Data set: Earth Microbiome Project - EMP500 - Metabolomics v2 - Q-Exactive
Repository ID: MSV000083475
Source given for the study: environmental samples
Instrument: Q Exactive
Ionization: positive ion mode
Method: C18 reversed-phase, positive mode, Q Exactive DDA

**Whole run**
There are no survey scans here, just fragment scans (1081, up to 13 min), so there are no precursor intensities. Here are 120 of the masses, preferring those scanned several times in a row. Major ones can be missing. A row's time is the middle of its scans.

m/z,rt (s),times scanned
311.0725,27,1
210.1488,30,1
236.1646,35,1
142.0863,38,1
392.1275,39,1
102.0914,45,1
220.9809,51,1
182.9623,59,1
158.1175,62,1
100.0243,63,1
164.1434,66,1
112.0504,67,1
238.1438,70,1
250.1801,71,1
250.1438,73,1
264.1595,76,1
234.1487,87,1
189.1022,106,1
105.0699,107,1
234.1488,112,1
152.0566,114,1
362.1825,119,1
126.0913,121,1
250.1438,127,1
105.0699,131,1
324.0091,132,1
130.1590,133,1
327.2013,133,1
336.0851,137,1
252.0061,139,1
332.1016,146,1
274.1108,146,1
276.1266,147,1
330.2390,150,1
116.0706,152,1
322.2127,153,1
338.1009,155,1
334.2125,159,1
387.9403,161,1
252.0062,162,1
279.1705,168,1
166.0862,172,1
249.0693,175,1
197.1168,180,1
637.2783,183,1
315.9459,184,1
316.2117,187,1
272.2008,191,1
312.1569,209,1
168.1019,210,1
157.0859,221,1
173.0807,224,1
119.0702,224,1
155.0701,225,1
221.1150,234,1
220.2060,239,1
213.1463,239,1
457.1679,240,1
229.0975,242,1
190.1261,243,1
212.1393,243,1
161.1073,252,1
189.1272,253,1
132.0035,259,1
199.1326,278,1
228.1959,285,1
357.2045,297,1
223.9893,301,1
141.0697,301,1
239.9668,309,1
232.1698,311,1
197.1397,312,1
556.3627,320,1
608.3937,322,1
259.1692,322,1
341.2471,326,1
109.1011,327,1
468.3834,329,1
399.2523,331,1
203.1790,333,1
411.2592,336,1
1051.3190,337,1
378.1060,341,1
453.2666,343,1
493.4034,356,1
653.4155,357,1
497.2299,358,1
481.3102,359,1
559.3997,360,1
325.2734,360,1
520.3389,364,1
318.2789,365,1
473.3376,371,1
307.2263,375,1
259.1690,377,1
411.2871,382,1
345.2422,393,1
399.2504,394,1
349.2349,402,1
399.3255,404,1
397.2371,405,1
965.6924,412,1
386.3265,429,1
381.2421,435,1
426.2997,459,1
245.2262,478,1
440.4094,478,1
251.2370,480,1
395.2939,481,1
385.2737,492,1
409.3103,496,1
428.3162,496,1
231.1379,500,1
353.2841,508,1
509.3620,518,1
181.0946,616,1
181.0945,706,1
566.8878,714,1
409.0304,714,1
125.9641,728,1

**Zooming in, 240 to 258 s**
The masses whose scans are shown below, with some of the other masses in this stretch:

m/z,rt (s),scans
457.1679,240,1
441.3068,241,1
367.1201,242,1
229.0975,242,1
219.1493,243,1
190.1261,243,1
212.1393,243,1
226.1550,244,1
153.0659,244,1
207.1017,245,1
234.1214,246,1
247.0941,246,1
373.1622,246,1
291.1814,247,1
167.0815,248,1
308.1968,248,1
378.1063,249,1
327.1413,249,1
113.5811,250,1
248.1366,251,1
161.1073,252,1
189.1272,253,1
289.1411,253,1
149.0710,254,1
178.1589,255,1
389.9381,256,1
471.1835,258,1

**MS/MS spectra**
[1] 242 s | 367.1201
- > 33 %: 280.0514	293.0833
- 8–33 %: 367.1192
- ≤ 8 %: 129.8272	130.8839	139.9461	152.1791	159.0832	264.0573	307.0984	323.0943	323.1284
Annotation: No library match. Candidate ion formulas, none certain: C20H20N2O3P+ 0.50; C21H20ClN2O2+ 0.19. If right, neutral C20H19N2O3P, [M+H]+.

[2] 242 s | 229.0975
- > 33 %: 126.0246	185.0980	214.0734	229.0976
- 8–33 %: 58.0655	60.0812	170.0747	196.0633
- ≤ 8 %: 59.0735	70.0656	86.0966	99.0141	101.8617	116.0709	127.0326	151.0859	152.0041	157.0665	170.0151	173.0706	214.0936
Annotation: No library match. No confident formula. By mass alone: 70.0656 C4H8N+, 60.0812 C3H10N+, 58.0655 C3H8N+.

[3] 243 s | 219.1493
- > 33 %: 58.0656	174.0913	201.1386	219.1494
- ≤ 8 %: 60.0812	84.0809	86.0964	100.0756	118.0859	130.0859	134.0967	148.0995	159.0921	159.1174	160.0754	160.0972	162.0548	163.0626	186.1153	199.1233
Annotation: Tentatively 5-MeO-DMT, COc1ccc2[nH]cc(CCN(C)C)c2c1 (C13H18N2O, [M+H]+). (p = 0.51).
Possible structures for C13H18N2O [M+H]+ (probability):
- 5-MeO-DMT, COc1ccc2[nH]cc(CCN(C)C)c2c1 0.51
- O-Methylpsilocine, COc1cccc2[nH]cc(CCN(C)C)c12 0.05
- 3-[2-(dimethylamino)ethyl]-6-methyl-1H-indol-4-ol, Cc1cc(O)c2c(CCN(C)C)c[nH]c2c1 0.03
- other 0.41

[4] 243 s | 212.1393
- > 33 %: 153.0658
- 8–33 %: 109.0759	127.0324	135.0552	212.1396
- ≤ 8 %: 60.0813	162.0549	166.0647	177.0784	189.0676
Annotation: Likely formula C10H18N3O2 ([M]+, ion C10H18N3O2+). (p = 0.71).
Possible structures for C10H18N3O2 [M]+ (probability):
- C[N+](C)(C)CC(CC(=O)O)c1cnc[nH]1 (in silico) 0.15
- Cn1cncc1CC(C(=O)O)[N+](C)(C)C (in silico) 0.03
- other 0.82

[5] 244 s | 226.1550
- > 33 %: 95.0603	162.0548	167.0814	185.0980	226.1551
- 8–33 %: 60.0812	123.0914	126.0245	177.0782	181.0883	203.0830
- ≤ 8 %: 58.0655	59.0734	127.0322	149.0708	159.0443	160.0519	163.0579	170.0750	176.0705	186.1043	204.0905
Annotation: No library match. No confident formula. Neutral losses: C3H9N to 167.0814. By mass alone: 167.0814 C8H11N2O2+, 123.0914 C7H11N2+, 95.0603 C5H7N2+, 60.0812 C3H10N+.

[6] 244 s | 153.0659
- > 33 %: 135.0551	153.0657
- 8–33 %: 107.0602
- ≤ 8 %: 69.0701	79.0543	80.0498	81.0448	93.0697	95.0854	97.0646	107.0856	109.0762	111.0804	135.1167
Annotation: Ion formula C7H9N2O2+; adduct and structure open. Possibly formed in the source. (p = 1.00)

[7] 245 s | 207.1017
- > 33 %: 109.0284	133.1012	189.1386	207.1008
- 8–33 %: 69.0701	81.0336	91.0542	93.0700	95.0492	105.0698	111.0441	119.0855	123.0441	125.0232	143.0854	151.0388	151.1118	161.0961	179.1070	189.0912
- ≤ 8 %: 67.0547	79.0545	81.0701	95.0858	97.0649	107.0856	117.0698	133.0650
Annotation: Ion formula C12H15O3+; adduct and structure open. (p = 1.00)

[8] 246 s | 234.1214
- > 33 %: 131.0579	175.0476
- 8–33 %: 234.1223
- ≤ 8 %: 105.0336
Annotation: Tentative composition C10H17N3NaO2+. (p = 0.50)

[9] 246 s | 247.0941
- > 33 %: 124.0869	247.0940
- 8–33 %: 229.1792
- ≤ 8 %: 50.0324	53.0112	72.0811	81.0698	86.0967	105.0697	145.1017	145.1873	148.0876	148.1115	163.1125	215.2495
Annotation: Tentative composition C12H16NaO4+. A better scan would help confirm this.

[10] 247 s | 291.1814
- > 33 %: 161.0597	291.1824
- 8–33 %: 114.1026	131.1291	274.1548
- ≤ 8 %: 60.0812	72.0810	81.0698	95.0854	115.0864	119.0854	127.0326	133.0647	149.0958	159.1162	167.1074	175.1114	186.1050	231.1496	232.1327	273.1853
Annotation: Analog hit: Coumaroyl agmatine | NC(N)=NCCCCNC(=O)C=Cc1ccc(O)cc1 | [M+H]+ | delta +14.0157 | +CH2. 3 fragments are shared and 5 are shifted. Formula C15H22N4O2, [M+H]+. The scaffold is a hypothesis.

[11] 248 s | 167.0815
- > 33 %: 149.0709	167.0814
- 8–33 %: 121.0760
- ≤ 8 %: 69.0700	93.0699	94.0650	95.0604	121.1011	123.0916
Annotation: Likely formula C8H10N2O2 ([M+H]+, ion C8H11N2O2+). (p = 0.94)

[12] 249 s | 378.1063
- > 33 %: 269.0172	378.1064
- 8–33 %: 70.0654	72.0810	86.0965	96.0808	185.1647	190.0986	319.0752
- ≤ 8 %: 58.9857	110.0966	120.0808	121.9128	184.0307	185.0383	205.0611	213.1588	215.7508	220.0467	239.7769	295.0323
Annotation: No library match. Candidate ion formulas, none certain: C13H21N3O8P+ 0.15. By mass alone: 120.0808 C8H10N+, 96.0808 C6H10N+, 86.0965 C5H12N+, 72.0810 C4H10N+, 70.0654 C4H8N+.

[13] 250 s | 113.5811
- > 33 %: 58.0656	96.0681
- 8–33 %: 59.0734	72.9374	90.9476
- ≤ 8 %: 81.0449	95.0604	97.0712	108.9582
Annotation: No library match. No confident formula.

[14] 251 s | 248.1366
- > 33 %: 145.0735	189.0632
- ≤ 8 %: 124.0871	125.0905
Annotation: Tentative composition C11H19N3NaO2+. (p = 0.65)

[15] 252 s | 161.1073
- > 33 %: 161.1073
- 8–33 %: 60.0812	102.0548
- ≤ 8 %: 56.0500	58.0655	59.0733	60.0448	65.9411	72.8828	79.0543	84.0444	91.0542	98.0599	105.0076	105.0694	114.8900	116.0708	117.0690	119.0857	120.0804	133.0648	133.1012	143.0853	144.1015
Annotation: Likely formula C10H12N2 ([M+H]+, ion C10H13N2+).

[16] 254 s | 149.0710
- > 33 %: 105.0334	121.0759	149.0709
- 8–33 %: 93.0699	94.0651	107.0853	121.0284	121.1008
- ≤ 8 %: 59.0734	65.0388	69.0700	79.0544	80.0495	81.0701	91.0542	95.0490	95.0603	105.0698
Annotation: Likely formula C8H8N2O ([M+H]+, ion C8H9N2O+). (p = 0.87).
Possible structures for C8H8N2O [M+H]+ (probability):
- 5-methyl-1,3-dihydrobenzimidazol-2-one, Cc1ccc2[nH]c(=O)[nH]c2c1 0.28
- 4-methyl-1,3-dihydrobenzimidazol-2-one, Cc1cccc2[nH]c(=O)[nH]c12 0.05
- other 0.67

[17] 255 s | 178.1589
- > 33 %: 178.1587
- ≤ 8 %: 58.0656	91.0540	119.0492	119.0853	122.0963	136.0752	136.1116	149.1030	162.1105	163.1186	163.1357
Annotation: Ion formula C12H20N+; adduct and structure open.

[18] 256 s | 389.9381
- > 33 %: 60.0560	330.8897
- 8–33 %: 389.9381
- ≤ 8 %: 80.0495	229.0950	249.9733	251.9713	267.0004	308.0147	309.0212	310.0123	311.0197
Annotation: Tentative composition C11H12Br2N5O+. The selected precursor is its M+2 isotope peak.

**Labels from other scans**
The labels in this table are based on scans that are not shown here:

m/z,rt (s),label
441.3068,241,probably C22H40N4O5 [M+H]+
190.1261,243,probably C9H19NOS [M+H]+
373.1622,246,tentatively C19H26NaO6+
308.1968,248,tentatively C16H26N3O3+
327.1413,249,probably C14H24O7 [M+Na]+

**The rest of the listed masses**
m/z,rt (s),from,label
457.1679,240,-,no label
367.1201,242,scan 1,no label
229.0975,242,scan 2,no label
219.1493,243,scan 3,"tentatively 5-MeO-DMT, C13H18N2O [M+H]+"
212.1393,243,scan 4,probably C10H18N3O2 [M]+
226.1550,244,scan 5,no label
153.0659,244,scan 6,C7H9N2O2+
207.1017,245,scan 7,C12H15O3+
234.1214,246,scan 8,tentatively C10H17N3NaO2+
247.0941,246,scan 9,tentatively C12H16NaO4+
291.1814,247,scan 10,probably C15H22N4O2 [M+H]+
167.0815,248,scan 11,probably C8H10N2O2 [M+H]+
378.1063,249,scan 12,no label
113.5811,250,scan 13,no label
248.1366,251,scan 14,tentatively C11H19N3NaO2+
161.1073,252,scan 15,probably C10H12N2 [M+H]+
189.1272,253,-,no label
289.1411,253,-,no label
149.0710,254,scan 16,probably C8H8N2O [M+H]+
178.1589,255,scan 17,probably C12H20N+
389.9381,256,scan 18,perhaps an isotope peak of C11H12Br2N5O+
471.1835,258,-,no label